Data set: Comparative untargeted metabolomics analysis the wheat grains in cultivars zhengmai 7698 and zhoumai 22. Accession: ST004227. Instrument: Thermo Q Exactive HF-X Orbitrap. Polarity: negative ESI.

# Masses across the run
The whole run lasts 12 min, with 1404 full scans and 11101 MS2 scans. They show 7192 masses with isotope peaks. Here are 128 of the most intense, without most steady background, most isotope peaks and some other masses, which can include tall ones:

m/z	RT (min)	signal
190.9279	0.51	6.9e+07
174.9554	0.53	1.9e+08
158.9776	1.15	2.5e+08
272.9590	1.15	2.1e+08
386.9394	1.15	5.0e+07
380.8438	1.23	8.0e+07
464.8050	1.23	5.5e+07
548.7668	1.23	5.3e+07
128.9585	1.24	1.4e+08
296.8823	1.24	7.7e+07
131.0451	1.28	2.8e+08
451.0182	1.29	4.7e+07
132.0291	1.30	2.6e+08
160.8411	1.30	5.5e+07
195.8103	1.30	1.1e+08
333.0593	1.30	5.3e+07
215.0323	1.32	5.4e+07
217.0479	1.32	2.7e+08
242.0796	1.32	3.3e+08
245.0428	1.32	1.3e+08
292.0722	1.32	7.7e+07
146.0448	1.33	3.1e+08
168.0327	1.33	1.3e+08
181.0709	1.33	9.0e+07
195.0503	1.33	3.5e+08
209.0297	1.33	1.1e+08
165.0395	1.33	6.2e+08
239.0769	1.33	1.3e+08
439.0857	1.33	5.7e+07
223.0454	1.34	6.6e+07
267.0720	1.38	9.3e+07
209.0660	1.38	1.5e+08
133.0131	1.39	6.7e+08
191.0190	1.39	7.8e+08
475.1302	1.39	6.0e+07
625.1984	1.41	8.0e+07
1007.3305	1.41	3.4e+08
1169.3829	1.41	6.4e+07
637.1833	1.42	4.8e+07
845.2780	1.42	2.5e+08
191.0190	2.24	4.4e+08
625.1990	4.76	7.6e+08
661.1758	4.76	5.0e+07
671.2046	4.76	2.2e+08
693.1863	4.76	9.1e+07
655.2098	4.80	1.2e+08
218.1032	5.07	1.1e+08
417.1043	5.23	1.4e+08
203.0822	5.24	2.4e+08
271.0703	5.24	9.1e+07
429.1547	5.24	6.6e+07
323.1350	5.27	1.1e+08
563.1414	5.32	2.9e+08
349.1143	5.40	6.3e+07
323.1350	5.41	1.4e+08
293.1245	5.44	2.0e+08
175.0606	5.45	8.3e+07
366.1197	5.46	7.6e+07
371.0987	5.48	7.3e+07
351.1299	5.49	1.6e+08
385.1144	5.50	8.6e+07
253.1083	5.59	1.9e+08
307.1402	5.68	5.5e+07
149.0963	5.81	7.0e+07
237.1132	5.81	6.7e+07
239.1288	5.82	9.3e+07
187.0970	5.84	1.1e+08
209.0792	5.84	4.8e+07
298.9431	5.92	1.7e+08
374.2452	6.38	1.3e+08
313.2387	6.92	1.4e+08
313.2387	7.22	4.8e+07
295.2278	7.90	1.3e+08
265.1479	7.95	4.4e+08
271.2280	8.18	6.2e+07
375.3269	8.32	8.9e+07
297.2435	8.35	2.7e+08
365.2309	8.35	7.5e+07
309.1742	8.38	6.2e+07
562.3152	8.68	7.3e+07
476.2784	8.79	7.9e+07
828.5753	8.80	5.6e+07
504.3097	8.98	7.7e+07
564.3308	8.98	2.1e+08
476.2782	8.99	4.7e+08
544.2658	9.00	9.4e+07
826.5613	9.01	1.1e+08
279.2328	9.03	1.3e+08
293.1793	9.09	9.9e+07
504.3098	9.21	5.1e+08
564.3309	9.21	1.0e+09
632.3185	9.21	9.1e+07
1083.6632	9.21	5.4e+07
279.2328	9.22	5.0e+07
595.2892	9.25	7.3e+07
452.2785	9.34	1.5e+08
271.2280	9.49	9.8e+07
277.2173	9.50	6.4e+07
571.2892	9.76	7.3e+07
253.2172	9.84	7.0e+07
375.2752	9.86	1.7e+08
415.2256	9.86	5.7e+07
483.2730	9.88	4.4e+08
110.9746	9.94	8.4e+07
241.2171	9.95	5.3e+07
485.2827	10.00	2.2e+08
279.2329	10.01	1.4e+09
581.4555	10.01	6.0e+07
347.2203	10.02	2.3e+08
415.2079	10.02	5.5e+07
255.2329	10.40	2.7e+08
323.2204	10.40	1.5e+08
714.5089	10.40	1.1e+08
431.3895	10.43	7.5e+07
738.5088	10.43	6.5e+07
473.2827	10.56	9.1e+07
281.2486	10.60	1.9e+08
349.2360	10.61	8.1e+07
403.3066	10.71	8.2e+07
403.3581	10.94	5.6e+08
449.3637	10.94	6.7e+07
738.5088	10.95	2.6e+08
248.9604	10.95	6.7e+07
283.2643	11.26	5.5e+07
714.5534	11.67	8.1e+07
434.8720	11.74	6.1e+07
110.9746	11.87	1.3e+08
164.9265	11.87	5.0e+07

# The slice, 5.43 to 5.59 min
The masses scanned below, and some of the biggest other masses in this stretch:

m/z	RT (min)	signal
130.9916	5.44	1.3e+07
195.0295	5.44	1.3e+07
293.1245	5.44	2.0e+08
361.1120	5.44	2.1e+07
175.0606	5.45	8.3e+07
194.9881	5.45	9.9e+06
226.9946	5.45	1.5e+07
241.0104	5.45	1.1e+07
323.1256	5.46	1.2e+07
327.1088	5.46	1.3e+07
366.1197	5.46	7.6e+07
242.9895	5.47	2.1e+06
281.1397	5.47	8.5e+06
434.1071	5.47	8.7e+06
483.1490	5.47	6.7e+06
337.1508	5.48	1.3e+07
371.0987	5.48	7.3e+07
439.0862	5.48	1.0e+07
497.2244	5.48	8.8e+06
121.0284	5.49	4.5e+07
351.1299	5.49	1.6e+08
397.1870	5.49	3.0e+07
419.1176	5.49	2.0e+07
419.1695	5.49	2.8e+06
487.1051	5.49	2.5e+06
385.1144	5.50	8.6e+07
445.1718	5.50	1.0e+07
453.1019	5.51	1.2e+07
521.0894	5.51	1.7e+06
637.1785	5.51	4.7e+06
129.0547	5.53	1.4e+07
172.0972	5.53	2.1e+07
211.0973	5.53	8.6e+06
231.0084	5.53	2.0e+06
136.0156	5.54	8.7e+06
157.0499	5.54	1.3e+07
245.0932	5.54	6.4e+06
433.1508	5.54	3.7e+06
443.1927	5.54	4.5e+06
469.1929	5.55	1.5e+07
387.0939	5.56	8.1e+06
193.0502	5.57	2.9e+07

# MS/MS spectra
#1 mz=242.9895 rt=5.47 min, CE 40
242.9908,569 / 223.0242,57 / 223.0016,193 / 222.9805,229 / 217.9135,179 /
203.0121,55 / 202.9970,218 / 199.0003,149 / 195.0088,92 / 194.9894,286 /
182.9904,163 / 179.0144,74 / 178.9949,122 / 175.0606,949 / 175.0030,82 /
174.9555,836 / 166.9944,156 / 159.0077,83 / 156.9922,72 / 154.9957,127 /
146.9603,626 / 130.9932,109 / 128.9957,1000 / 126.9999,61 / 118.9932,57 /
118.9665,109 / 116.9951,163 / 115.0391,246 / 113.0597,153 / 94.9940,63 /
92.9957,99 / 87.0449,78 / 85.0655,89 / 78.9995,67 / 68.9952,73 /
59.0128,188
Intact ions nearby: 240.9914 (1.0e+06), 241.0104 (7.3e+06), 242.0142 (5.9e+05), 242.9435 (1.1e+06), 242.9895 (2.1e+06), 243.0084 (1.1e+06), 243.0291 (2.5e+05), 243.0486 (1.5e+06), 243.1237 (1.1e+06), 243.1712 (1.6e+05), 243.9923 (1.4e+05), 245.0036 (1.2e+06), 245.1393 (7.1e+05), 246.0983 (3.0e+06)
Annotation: Unknown. The spectrum may be mixed.

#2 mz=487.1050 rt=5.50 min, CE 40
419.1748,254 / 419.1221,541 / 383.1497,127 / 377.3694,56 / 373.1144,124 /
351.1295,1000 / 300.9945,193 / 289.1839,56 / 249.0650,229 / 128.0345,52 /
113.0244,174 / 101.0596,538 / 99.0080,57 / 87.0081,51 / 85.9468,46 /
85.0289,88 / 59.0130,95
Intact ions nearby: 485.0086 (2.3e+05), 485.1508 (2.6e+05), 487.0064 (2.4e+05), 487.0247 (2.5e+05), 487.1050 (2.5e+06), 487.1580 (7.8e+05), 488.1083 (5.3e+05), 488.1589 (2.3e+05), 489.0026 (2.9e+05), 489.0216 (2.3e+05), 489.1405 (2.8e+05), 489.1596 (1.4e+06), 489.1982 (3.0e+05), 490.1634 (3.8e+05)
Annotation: No annotation.

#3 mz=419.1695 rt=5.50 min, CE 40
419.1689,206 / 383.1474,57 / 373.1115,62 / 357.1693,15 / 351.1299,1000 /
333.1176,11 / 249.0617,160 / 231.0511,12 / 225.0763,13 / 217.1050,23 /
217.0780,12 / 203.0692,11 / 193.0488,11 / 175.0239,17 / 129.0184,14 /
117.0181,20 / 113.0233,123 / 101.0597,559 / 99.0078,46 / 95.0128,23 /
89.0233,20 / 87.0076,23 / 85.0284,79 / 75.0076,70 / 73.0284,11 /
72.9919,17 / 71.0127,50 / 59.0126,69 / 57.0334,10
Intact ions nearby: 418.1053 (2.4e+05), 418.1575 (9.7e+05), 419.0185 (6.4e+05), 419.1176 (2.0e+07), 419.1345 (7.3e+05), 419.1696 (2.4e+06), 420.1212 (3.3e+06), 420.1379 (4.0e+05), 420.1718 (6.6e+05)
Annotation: Ion formula C20H28NaO8-; adduct and structure open. This ion alone may not settle the call. The spectrum may be mixed.

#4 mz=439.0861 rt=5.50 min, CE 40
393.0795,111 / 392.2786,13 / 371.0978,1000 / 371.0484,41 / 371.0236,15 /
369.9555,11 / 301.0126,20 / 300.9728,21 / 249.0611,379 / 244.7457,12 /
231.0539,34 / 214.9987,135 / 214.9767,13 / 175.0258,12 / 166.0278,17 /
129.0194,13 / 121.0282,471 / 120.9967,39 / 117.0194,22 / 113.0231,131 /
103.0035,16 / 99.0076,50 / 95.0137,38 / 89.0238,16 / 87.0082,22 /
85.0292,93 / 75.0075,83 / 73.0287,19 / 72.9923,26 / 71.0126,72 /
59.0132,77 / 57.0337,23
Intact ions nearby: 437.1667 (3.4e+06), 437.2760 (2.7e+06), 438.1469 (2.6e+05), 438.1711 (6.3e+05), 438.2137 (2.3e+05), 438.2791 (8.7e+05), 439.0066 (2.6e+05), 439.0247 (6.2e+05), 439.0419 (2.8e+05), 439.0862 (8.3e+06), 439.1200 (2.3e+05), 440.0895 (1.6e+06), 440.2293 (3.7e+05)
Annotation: Ion formula C17H20NaO12-; adduct and structure open. This ion alone may not settle the call.

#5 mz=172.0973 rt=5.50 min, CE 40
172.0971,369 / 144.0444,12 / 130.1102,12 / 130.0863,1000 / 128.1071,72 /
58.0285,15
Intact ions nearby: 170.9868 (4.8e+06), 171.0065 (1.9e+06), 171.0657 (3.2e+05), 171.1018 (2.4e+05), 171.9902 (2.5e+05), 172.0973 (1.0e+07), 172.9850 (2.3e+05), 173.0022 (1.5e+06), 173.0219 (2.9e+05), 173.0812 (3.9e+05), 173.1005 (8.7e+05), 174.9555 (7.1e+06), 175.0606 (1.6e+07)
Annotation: C8H14NO3-; most likely C8H15NO3 as [M-H]-. No structure assigned. Likely class: Carboxylic acids and derivatives.
Peak assignments:
- 128.1071 C7H14NO- (CO2 lost)
- 130.0863 C6H12NO2- (C2H2O lost)
- 172.0971 precursor
Ranked candidates for C8H15NO3 [M-H]-:
- N-acetyl-l-leucine, CC(=O)NC(CC(C)C)C(=O)O, p=0.31
- N-Acetyl-allo-isoleucine, CCC(C)C(NC(C)=O)C(=O)O, p=0.07
- N-acetyl-d-norleucine, CCCCC(NC(C)=O)C(=O)O, p=0.04
- something else, p=0.58

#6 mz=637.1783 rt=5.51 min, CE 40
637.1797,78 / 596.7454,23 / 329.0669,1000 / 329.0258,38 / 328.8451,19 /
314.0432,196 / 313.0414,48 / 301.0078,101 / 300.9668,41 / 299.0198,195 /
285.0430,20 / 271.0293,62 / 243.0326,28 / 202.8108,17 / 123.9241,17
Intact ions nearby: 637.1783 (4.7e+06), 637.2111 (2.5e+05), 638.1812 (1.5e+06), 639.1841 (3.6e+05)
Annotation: Ion formula probably C29H33O16-. This ion alone may not settle the call.

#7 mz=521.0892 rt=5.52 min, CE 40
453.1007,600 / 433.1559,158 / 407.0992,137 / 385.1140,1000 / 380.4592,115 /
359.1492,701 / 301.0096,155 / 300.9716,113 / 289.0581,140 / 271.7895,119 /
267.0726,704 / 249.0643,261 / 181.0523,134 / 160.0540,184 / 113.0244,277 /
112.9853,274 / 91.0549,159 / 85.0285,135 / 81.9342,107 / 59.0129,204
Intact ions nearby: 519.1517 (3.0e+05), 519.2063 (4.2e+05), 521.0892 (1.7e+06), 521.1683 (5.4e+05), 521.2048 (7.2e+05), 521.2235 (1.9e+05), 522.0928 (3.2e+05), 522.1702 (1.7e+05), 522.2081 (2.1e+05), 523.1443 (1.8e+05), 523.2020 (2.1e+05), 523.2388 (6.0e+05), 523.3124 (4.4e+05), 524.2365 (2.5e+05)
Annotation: Unknown.

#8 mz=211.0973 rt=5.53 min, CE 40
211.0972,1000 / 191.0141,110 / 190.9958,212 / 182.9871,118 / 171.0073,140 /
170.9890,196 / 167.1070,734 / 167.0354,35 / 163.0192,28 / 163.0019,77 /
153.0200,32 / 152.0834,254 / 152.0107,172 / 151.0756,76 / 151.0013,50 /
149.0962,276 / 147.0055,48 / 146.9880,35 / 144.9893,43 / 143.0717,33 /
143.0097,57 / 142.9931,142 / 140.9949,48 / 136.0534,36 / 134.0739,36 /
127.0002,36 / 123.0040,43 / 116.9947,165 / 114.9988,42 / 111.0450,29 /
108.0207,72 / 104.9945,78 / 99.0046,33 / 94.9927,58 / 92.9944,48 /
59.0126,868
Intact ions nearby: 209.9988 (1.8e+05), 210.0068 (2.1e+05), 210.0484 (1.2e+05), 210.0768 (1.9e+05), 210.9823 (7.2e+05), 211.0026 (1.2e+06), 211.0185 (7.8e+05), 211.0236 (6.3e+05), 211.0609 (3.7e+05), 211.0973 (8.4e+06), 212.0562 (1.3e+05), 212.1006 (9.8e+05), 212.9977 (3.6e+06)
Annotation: Mass differences fit CO2 to 167.1070.

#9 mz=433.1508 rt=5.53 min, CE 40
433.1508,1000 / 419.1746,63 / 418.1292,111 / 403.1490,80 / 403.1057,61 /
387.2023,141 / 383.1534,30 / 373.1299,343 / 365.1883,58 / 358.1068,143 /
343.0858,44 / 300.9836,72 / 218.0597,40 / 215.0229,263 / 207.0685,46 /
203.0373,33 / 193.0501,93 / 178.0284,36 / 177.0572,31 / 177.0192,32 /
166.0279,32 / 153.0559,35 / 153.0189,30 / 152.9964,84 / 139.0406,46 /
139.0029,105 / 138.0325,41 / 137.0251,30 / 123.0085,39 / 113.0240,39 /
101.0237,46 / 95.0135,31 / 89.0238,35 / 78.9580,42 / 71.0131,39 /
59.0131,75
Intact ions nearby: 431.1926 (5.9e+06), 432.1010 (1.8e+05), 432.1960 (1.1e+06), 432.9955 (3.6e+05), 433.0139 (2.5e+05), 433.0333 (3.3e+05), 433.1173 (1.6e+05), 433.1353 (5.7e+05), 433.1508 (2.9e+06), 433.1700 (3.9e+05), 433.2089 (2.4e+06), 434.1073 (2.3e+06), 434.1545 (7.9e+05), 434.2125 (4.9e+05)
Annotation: Not annotated. The spectrum may be mixed.

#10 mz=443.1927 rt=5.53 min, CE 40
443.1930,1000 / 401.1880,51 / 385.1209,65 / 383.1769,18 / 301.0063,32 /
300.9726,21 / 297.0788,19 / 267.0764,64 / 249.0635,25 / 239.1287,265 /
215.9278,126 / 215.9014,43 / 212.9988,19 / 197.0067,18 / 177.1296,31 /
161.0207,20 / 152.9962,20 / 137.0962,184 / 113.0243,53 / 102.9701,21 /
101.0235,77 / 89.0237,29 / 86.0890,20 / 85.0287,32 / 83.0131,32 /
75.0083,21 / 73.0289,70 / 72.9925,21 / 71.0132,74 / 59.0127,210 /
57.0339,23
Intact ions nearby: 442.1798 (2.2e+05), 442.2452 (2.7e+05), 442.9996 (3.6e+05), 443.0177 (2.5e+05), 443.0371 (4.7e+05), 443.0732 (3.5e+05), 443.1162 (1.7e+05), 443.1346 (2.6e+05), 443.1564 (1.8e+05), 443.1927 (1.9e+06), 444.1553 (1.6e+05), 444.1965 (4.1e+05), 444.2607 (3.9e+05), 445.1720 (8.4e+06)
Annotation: Unknown. The spectrum may be mixed.

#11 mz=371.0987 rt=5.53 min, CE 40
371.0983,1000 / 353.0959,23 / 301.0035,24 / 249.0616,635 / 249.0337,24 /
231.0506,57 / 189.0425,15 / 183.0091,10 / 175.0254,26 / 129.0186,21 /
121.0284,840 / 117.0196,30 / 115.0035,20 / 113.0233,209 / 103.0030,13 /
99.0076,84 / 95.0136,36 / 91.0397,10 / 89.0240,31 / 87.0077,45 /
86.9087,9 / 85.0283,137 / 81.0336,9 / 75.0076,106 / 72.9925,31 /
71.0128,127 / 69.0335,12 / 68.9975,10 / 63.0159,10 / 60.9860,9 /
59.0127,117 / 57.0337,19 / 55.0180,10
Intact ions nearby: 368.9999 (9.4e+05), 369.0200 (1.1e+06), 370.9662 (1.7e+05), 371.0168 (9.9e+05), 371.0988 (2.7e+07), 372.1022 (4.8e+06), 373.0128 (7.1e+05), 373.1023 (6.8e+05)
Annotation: [M-H]- of 6-(3-benzoyloxy-2-hydroxypropoxy)-3,4,5-trihydroxyoxane-2-carboxylic acid (C16H20O10); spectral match. O=C(OCC(O)COC1OC(C(=O)O)C(O)C(O)C1O)c1ccccc1 Isomers are not excluded. Compound class: Organic oxygen compounds / Organooxygen compounds.
Peak assignments:
- 57.0337 C3H5O-
- 59.0127 C2H3O2-
- 68.9975 C3HO2-
- 69.0335 C4H5O-
- 71.0128 C3H3O2-
- 72.9925 C2HO3-
- 75.0076 C2H3O3-
- 81.0336 C5H5O-
- 85.0283 C4H5O2-
- 87.0077 C3H3O3-
- 89.0240 C3H5O3-
- 91.0397 C3H7O3-
- 95.0136 C5H3O2-
- 99.0076 C4H3O3-
- 103.0030 C3H3O4-
- 113.0233 C5H5O3-
- 115.0035 C4H3O4-
- 121.0284 C7H5O2-
- 129.0186 C5H5O4-
- 371.0983 precursor

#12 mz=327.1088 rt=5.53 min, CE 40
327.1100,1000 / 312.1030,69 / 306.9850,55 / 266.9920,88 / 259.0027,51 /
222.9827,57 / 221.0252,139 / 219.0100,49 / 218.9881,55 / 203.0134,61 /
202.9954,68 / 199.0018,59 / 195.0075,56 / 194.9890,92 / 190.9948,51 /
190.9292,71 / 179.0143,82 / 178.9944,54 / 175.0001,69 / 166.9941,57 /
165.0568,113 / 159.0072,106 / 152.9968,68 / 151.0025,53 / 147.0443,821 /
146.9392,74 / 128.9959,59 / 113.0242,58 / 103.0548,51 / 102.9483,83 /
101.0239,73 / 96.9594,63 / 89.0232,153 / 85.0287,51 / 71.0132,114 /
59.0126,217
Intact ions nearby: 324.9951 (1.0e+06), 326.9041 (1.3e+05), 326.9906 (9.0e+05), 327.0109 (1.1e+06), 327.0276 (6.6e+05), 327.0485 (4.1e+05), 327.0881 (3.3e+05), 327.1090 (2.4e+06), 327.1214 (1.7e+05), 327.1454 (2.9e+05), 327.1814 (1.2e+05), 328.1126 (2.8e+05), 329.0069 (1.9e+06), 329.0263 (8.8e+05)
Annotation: Mass differences fit C6H12O6 to 147.0443. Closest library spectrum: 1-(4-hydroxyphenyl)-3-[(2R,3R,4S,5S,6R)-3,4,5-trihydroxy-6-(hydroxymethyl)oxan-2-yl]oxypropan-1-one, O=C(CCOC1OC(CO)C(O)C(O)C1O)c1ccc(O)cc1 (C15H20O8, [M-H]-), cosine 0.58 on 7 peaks; too weak to name it. The spectrum may be mixed.

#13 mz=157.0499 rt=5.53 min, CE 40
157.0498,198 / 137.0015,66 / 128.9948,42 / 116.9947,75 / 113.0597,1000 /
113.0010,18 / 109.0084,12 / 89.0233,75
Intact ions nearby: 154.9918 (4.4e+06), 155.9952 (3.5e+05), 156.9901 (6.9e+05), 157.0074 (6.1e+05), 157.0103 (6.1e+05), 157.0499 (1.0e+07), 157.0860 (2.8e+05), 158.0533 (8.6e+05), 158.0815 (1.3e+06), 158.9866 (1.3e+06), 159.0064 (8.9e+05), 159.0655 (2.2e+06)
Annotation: C7H9O4-; most likely C7H10O4 as [M-H]-. No structure assigned.
Peak assignments:
- 89.0233 C3H5O3- (C4H4O lost)
- 113.0597 C6H9O2- (CO2 lost)
- 157.0498 precursor

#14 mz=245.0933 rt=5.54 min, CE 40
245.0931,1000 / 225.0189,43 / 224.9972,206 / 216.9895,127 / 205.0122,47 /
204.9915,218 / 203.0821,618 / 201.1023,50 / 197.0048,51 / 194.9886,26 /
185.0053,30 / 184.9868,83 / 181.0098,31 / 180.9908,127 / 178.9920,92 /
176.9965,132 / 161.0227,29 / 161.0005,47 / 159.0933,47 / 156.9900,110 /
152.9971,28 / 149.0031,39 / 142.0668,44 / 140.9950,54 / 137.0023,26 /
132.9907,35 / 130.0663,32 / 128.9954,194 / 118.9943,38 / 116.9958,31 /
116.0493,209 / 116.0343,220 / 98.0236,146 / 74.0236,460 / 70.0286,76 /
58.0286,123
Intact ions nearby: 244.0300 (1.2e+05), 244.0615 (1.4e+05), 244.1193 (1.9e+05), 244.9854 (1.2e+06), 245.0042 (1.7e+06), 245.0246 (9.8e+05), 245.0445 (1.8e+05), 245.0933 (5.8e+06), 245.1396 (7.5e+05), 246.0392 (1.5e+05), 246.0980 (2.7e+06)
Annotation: Mass differences fit C2H2O to 203.0821, C5H7NO3 to 116.0493.

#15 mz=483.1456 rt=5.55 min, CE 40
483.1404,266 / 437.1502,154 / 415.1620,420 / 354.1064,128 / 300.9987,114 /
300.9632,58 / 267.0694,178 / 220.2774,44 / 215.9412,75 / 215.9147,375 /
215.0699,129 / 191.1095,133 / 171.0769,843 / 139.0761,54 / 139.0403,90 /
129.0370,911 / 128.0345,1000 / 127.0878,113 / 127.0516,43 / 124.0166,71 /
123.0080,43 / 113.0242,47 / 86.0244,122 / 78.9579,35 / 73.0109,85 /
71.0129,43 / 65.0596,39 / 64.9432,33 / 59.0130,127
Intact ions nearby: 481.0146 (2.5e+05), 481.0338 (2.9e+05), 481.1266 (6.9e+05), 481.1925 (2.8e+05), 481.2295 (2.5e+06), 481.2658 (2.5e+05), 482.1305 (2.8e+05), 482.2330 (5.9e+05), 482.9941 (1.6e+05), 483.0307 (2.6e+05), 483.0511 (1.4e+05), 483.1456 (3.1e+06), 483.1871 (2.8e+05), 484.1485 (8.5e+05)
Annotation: Not annotated.

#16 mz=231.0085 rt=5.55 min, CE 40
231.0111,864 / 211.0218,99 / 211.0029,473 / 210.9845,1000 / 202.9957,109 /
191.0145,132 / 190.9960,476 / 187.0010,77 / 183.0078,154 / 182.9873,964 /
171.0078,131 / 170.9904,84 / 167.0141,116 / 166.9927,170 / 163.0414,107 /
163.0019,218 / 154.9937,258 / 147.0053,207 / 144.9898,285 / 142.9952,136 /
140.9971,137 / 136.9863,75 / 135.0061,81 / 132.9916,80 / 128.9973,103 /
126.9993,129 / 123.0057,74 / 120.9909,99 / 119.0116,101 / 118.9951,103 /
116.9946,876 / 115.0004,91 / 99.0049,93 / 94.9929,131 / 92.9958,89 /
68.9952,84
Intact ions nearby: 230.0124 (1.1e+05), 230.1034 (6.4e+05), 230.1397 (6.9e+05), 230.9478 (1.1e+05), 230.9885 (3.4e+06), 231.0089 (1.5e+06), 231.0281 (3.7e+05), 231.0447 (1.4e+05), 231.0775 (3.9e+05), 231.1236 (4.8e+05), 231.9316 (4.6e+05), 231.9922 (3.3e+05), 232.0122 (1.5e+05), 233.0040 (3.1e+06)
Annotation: Ion formula probably C7H4F5O3-. This ion alone may not settle the call. The spectrum may be mixed.

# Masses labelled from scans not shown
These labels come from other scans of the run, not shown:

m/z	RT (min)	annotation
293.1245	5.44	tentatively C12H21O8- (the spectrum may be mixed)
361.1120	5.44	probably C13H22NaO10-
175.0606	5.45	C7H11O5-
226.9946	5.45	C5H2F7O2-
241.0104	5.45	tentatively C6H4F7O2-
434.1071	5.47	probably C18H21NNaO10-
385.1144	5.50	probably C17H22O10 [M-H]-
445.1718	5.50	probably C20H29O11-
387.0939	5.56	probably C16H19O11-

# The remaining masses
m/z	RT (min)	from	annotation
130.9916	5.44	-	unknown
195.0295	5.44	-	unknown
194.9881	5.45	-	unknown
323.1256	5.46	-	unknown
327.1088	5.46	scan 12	unknown
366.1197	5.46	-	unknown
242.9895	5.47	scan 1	unknown
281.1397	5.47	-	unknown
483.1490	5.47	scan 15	unknown
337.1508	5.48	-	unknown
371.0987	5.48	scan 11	putatively 6-(3-benzoyloxy-2-hydroxypropoxy)-3,4,5-trihydroxyoxane-2-carboxylic acid or an isomer, C16H20O10 [M-H]-
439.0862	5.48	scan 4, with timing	probably [M-H+HCOONa]- of the molecule that gives 371.0987 (C16H20O10)
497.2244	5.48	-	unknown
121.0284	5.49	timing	probably an in-source fragment of the molecule that gives 371.0987 (C16H20O10)
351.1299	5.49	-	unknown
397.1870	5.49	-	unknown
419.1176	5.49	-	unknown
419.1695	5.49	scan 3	probably C20H28NaO8- (the spectrum may be mixed)
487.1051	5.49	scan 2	unknown
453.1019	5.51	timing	probably [M-H+HCOONa]- of the molecule that gives 385.1144 (C17H22O10)
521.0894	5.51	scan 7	unknown
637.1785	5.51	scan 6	tentatively C29H33O16-
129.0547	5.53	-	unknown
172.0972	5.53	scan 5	probably C8H15NO3 [M-H]-
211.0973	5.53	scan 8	unknown
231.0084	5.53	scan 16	tentatively C7H4F5O3- (the spectrum may be mixed)
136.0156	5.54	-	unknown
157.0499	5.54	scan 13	probably C7H10O4 [M-H]-
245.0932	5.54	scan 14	unknown
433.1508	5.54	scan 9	unknown
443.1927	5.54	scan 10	unknown
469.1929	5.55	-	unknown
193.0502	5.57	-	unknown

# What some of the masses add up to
- At 5.48 min, 3 masses probably come from one molecule, putatively 6-(3-benzoyloxy-2-hydroxypropoxy)-3,4,5-trihydroxyoxane-2-carboxylic acid or an isomer (C16H20O10): 371.0987 [M-H]-, 439.0862 [M-H+HCOONa]- and 121.0284 fragment.
- At 5.50 min, 2 masses probably come from one molecule, C17H22O10: 385.1144 [M-H]- and 453.1019 [M-H+HCOONa]-.